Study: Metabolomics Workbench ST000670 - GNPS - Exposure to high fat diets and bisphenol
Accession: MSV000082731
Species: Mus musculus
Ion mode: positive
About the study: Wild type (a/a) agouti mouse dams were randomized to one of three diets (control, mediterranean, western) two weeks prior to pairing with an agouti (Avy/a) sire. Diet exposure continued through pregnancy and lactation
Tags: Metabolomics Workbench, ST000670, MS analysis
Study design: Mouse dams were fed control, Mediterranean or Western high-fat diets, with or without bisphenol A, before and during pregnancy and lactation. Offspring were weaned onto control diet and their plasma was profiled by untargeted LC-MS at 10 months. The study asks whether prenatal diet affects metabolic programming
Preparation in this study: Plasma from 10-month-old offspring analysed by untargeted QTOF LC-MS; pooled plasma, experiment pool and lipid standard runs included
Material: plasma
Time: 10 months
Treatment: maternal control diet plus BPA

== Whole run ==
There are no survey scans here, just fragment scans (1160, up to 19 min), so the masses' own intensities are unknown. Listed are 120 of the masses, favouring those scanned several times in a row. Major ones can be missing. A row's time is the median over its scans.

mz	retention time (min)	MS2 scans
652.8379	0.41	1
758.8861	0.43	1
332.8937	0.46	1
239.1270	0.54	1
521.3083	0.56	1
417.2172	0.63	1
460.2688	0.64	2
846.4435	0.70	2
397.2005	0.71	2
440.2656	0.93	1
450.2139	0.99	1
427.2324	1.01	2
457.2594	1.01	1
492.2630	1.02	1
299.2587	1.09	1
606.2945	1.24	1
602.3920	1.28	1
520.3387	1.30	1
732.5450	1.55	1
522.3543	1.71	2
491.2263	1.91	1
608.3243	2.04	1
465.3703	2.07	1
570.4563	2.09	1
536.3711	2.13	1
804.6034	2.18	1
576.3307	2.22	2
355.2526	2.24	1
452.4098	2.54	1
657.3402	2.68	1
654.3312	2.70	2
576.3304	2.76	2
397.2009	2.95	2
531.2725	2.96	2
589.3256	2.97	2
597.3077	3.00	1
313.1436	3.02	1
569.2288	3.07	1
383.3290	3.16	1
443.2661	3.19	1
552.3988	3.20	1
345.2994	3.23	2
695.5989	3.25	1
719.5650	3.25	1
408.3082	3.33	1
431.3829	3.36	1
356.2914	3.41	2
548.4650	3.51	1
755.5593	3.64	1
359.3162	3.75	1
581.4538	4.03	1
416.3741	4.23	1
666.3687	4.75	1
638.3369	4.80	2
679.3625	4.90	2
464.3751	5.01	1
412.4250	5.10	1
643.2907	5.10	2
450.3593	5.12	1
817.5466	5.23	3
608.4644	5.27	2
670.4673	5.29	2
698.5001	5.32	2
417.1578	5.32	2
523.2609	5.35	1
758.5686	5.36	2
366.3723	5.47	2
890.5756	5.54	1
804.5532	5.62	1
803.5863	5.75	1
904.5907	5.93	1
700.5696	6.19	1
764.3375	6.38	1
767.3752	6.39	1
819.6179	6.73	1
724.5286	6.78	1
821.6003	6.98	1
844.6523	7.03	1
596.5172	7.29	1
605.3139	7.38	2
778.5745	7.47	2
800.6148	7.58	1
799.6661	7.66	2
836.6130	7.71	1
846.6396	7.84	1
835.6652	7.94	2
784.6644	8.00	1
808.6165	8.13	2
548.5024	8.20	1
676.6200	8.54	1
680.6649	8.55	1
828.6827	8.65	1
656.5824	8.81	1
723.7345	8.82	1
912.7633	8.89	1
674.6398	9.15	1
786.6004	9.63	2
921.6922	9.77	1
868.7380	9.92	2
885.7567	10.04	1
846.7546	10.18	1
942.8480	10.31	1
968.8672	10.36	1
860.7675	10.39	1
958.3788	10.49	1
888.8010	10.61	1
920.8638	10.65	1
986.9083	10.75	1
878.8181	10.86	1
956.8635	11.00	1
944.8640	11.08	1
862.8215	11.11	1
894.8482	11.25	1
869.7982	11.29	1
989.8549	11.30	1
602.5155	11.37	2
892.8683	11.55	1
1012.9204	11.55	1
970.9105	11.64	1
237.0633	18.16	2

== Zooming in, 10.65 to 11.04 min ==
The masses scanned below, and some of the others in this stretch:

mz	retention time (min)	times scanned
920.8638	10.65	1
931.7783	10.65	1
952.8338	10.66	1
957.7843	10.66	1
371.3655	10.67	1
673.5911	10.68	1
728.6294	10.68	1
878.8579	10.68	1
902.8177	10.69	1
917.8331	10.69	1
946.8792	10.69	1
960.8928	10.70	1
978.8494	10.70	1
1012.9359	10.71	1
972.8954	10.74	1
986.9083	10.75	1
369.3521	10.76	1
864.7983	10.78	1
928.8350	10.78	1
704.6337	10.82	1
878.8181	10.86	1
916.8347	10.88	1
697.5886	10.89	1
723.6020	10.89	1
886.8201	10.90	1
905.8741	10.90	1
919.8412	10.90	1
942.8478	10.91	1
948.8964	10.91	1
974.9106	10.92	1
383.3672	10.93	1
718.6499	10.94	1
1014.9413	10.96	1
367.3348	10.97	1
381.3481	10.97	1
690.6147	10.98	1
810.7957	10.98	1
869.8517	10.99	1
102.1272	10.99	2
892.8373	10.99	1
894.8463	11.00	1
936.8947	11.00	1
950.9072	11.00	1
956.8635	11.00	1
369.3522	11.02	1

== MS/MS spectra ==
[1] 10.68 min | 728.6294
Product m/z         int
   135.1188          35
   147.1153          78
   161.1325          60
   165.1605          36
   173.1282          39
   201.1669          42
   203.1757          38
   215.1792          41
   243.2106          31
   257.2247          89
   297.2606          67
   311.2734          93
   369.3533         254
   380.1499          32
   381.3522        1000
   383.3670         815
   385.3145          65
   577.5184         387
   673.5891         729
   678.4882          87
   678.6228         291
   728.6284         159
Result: Tentative composition C50H82NO2+. Estimated probability 0.71. Likely class: Steroids and steroid derivatives.
Peaks: 147.1153 = C11H15+; 161.1325 = C12H17+; 215.1792 = C16H23+; 257.2247 = C19H29+; 311.2734 = C23H35+; 369.3533 = C27H45+; 381.3522 = C28H45+; 383.3670 = C28H47+; 673.5891 = C47H77O2+; 678.6228 = C46H80NO2+; 728.6284 = precursor

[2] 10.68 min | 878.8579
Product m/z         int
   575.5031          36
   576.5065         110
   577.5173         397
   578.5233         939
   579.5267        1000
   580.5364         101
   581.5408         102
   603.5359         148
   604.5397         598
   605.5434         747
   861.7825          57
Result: Tentative composition C56H112NO5+.

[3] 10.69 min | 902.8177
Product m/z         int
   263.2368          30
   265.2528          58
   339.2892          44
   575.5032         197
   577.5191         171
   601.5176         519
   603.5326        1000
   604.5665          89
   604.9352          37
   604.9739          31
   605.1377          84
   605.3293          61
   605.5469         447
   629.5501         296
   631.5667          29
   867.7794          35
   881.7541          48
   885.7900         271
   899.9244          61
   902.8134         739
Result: Lipid: TG 54:3 (C57H104O6, [M+NH4]+).
Peaks: 265.2528 = C18H33O+; 339.2892 = C21H39O3+; 575.5032 = C37H67O4+; 577.5191 = C37H69O4+; 601.5176 = C39H69O4+; 603.5326 = C39H71O4+; 604.5665 = C39H74NO3+; 605.5469 = C39H73O4+; 629.5501 = C41H73O4+; 885.7900 = C57H105O6+; 902.8134 = precursor

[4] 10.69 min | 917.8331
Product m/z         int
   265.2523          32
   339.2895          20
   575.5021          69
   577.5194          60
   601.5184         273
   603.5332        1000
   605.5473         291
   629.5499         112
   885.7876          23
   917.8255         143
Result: Tentative composition C58H110NO6+.

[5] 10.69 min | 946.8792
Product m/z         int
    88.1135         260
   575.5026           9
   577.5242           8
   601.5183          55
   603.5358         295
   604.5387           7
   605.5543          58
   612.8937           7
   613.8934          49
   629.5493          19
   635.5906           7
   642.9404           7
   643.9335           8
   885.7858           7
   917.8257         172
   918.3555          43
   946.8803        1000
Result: Tentative composition C60H116NO6+. A better scan would help confirm this.

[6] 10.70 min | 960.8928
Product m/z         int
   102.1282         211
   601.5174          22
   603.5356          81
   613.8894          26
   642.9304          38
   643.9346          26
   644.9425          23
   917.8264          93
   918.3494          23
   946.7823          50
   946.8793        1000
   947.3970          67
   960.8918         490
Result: Tentative composition C61H118NO6+. Estimated probability 0.80.
Peaks: 603.5356 = C39H71O4+; 946.8793 = C60H116NO6+; 960.8918 = precursor

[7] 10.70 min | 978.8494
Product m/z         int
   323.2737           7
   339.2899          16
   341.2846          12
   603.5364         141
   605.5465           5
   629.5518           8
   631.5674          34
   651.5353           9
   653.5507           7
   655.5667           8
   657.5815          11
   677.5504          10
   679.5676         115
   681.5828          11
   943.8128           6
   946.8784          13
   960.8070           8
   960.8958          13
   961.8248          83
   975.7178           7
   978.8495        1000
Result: triacylglycerol; TG 60:7; C63H108O6; [M+NH4]+.
Peaks: 323.2737 = C24H35+; 339.2899 = C21H39O3+; 341.2846 = C24H37O+; 603.5364 = C39H71O4+; 629.5518 = C41H73O4+; 631.5674 = C41H75O4+; 651.5353 = C43H71O4+; 653.5507 = C43H73O4+; 655.5667 = C43H75O4+; 657.5815 = C43H77O4+; 677.5504 = C45H73O4+; 679.5676 = C45H75O4+; 681.5828 = C45H77O4+; 961.8248 = C63H109O6+; 978.8495 = precursor

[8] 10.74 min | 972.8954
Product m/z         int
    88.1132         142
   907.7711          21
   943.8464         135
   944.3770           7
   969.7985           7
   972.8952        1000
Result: Tentative composition C62H118NO6+. A better scan would help confirm this.

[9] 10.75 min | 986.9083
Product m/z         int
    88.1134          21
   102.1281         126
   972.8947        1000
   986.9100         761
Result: Composition C63H120NO6+; not identified further. Estimated probability 0.96. Likely class: Glycerolipids.
Peaks: 972.8947 = C62H118NO6+; 986.9100 = precursor

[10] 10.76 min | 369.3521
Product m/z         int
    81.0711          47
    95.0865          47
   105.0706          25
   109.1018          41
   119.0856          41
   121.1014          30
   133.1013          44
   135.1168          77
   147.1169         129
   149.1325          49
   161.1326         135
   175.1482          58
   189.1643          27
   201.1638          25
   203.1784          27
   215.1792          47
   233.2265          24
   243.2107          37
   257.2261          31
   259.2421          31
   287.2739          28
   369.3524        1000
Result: Composition C27H45+; not identified further. Estimated probability 1.00. Likely class: Steroids and steroid derivatives.
Peaks: 81.0711 = C6H9+; 95.0865 = C7H11+; 105.0706 = C8H9+; 109.1018 = C8H13+; 119.0856 = C9H11+; 121.1014 = C9H13+; 133.1013 = C10H13+; 135.1168 = C10H15+; 147.1169 = C11H15+; 149.1325 = C11H17+; 161.1326 = C12H17+; 175.1482 = C13H19+; 189.1643 = C14H21+; 201.1638 = C15H21+; 203.1784 = C15H23+; 215.1792 = C16H23+; 233.2265 = C17H29+; 243.2107 = C18H27+; 257.2261 = C19H29+; 259.2421 = C19H31+; 287.2739 = C21H35+; 369.3524 = precursor

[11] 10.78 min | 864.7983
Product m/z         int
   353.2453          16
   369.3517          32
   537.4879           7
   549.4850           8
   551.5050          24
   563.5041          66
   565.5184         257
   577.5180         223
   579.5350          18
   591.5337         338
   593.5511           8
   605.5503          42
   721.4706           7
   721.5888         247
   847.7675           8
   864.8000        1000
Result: Lipid: TG 51:1 (C54H102O6, [M+NH4]+).
Peaks: 353.2453 = C24H33O2+; 369.3517 = C27H45+; 551.5050 = C35H67O4+; 563.5041 = C36H67O4+; 565.5184 = C36H69O4+; 577.5180 = C37H69O4+; 579.5350 = C37H71O4+; 591.5337 = C38H71O4+; 605.5503 = C39H73O4+; 864.8000 = precursor

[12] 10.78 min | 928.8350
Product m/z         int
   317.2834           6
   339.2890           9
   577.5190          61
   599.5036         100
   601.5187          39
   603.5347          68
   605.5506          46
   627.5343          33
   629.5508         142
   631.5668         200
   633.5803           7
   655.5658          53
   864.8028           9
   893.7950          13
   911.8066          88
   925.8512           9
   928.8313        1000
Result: Level 3: TG 56:4 | C59H106O6 | [M+NH4]+.
Peaks: 339.2890 = C21H39O3+; 577.5190 = C37H69O4+; 599.5036 = C39H67O4+; 601.5187 = C39H69O4+; 603.5347 = C39H71O4+; 605.5506 = C39H73O4+; 627.5343 = C41H71O4+; 629.5508 = C41H73O4+; 631.5668 = C41H75O4+; 655.5658 = C43H75O4+; 864.8028 = C54H106NO6+; 893.7950 = C59H105O5+; 911.8066 = C59H107O6+; 928.8313 = precursor

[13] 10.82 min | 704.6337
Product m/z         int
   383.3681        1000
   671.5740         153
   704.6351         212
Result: Tentatively CCCCCC=CCC=CCC=CCCCCCCC(=O)OC1CCC2(C)C(=CCC3C2CCC2(C)C(C(C)C=CC(C)C(C)C)CCC32)C1 or a related isomer (C48H78O2, [M+NH4]+). Estimated probability 0.53. Likely class: Steroids and steroid derivatives.
Peaks: 383.3681 = C28H47+; 704.6351 = precursor

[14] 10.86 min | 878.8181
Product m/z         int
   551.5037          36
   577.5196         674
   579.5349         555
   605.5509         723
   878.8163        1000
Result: triacylglycerol; TG 52:1; C55H104O6; [M+NH4]+.
Peaks: 551.5037 = C35H67O4+; 577.5196 = C37H69O4+; 579.5349 = C37H71O4+; 605.5509 = C39H73O4+; 878.8163 = precursor

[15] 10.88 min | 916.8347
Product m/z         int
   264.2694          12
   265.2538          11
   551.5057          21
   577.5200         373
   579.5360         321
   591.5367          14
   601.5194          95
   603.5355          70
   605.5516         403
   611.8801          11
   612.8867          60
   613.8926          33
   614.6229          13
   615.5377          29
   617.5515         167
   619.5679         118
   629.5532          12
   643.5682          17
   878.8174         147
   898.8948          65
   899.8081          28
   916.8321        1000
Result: Composition C58H110NO6+; not identified further. Estimated probability 0.97. Likely class: Glycerolipids.
Peaks: 551.5057 = C35H67O4+; 577.5200 = C37H69O4+; 579.5360 = C37H71O4+; 601.5194 = C39H69O4+; 603.5355 = C39H71O4+; 605.5516 = C39H73O4+; 615.5377 = C40H71O4+; 617.5515 = C40H73O4+; 619.5679 = C40H75O4+; 643.5682 = C42H75O4+; 878.8174 = C55H108NO6+; 899.8081 = C58H107O6+; 916.8321 = precursor

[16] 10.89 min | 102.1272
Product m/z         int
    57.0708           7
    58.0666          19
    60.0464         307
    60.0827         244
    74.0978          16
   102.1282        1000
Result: Tentative composition C6H16N+.

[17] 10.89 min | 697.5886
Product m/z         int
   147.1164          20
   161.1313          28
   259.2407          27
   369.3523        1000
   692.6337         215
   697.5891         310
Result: Probably CE 22:6, C49H76O2, as [M+H]+. Estimated probability 0.71.
Peaks: 369.3523 = C27H45+; 697.5891 = precursor

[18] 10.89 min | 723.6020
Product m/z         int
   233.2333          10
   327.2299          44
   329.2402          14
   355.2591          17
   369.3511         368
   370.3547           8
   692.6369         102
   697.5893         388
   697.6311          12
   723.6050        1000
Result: Probably CE 22:4, C49H80O2, as [M+Na]+. Another ion of the same compound would help confirm this. Estimated probability 0.79.
Peaks: 355.2591 = C22H36NaO2+; 723.6050 = precursor

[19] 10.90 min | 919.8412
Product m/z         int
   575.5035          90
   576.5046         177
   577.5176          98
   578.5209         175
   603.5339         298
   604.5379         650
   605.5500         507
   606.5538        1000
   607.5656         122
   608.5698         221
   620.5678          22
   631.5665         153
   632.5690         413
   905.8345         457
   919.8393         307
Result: Composition C57H111N2O6+; not identified further. Another ion of the same compound would help confirm this. Estimated probability 0.96.
Peaks: 607.5656 = C39H75O4+; 905.8345 = C56H109N2O6+; 919.8393 = precursor

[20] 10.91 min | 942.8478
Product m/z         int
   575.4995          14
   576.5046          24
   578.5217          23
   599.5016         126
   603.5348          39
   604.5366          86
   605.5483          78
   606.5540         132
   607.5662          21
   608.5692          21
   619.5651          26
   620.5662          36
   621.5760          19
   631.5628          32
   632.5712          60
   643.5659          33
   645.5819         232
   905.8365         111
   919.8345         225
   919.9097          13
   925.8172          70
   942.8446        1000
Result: Composition C60H112NO6+; not identified further. Estimated probability 0.94. Likely class: Glycerolipids.
Peaks: 575.4995 = C37H67O4+; 599.5016 = C39H67O4+; 603.5348 = C39H71O4+; 605.5483 = C39H73O4+; 607.5662 = C39H75O4+; 619.5651 = C40H75O4+; 620.5662 = C39H74NO4+; 621.5760 = C40H77O4+; 631.5628 = C41H75O4+; 643.5659 = C42H75O4+; 645.5819 = C42H77O4+; 925.8172 = C60H109O6+; 942.8446 = precursor

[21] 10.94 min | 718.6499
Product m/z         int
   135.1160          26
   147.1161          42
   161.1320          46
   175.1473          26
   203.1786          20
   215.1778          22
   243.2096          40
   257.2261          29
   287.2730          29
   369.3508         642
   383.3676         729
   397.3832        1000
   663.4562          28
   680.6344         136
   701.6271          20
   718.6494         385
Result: Comes out with scan 18, and the two masses fit one molecule, C49H80O2, as [M+Na]+ there and [M+NH4]+ here. CE 22:4, C49H80O2, [M+NH4]+; cholesteryl ester by its class-specific fragments.
Peaks: 147.1161 = C11H15+; 161.1320 = C12H17+; 243.2096 = C18H27+; 369.3508 = C27H45+; 383.3676 = C28H47+; 397.3832 = C29H49+; 680.6344 = C46H82NO2+; 718.6494 = precursor

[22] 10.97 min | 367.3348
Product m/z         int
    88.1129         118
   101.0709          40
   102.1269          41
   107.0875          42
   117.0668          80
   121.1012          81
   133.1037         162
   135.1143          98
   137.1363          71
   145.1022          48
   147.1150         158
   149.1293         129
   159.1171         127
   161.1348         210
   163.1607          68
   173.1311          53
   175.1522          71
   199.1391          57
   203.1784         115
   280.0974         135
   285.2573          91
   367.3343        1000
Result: Tentative composition C27H43+.

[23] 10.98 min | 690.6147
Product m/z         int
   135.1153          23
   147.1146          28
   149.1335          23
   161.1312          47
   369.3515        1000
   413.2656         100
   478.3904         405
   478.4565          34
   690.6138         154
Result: cholesteryl ester; CE 20:4; C47H76O2; [M+NH4]+.
Peaks: 161.1312 = C12H17+; 369.3515 = C27H45+; 690.6138 = precursor

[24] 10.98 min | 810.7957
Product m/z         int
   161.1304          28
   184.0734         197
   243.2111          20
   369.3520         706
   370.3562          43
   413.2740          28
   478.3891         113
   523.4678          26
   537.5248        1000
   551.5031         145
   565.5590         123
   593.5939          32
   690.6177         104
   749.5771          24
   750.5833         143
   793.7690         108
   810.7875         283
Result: Tentative composition C51H104NO5+.
Peaks: 369.3520 = C27H45+; 537.5248 = C35H69O3+; 565.5590 = C37H73O3+; 793.7690 = C51H101O5+; 810.7875 = precursor

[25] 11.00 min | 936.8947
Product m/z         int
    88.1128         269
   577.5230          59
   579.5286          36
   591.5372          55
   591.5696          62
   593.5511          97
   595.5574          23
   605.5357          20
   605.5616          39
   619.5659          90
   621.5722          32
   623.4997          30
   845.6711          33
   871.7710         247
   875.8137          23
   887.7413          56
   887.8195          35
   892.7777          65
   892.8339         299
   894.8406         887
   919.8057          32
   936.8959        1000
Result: Composition C59H118NO6+; not identified further. Estimated probability 0.91. Likely class: Glycerolipids.
Peaks: 591.5696 = C39H75O3+; 593.5511 = C38H73O4+; 892.8339 = C56H110NO6+; 894.8406 = C56H112NO6+; 936.8959 = precursor

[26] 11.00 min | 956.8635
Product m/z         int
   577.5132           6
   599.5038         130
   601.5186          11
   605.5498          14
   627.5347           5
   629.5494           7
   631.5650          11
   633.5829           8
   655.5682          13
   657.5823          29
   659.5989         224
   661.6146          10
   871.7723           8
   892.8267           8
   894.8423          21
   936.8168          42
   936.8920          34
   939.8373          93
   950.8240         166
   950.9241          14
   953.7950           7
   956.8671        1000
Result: [M+NH4]+ of TG 58:4, C61H110O6 (rule-based lipid annotation).
Peaks: 599.5038 = C39H67O4+; 601.5186 = C39H69O4+; 605.5498 = C39H73O4+; 631.5650 = C41H75O4+; 655.5682 = C43H75O4+; 657.5823 = C43H77O4+; 659.5989 = C43H79O4+; 661.6146 = C43H81O4+; 939.8373 = C61H111O6+; 956.8671 = precursor

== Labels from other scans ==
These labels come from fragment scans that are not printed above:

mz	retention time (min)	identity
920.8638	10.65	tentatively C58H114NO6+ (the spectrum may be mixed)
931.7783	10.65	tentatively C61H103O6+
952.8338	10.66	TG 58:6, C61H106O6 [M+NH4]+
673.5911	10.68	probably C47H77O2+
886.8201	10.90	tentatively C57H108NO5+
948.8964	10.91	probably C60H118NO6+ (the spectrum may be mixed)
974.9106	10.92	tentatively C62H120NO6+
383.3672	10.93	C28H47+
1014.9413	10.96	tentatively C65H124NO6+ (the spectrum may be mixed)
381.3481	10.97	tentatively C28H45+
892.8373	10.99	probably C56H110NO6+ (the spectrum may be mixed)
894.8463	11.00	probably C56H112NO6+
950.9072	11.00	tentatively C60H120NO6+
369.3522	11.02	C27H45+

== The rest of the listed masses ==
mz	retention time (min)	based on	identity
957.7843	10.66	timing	probably [M+Na]+ of the molecule that gives 952.8338 (TG 58:6)
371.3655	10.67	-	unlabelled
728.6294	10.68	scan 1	tentatively C50H82NO2+
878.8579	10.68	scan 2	tentatively C56H112NO5+
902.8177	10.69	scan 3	TG 54:3, C57H104O6 [M+NH4]+
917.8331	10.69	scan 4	perhaps an isotope peak of C58H110NO6+
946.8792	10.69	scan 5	tentatively C60H116NO6+
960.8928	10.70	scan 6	tentatively C61H118NO6+
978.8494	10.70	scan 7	TG 60:7, C63H108O6 [M+NH4]+
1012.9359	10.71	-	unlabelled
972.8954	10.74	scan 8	tentatively C62H118NO6+
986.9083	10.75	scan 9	C63H120NO6+
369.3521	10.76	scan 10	C27H45+
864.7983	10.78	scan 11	TG 51:1, C54H102O6 [M+NH4]+
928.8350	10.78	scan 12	TG 56:4, C59H106O6 [M+NH4]+
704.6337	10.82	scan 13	tentatively CCCCCC=CCC=CCC=CCCCCCCC(=O)OC1CCC2(C)C(=CCC3C2CCC2(C)C(C(C)C=CC(C)C(C)C)CCC32)C1 or an isomer, C48H78O2 [M+NH4]+
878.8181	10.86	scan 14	TG 52:1, C55H104O6 [M+NH4]+
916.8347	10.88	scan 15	C58H110NO6+
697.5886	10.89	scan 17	likely CE 22:6, C49H76O2 [M+H]+
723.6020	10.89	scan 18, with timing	probably [M+Na]+ of the molecule that gives 718.6499 (CE 22:4)
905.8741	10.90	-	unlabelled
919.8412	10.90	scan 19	probably C57H111N2O6+
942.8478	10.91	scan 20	C60H112NO6+
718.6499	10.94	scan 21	CE 22:4, C49H80O2 [M+NH4]+
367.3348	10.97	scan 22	tentatively C27H43+
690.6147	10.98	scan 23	CE 20:4, C47H76O2 [M+NH4]+
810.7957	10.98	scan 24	tentatively C51H104NO5+
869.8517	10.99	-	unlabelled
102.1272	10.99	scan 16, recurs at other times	tentatively C6H16N+ (perhaps background, or a peak's tail)
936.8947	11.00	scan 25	C59H118NO6+
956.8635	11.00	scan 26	TG 58:4, C61H110O6 [M+NH4]+

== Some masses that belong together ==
- At 10.66 min, 2 masses probably come from one molecule, TG 58:6 (C61H106O6): 952.8338 [M+NH4]+ and 957.7843 [M+Na]+.
- At 10.94 min, 2 masses probably come from one molecule, CE 22:4 (C49H80O2): 718.6499 [M+NH4]+ and 723.6020 [M+Na]+.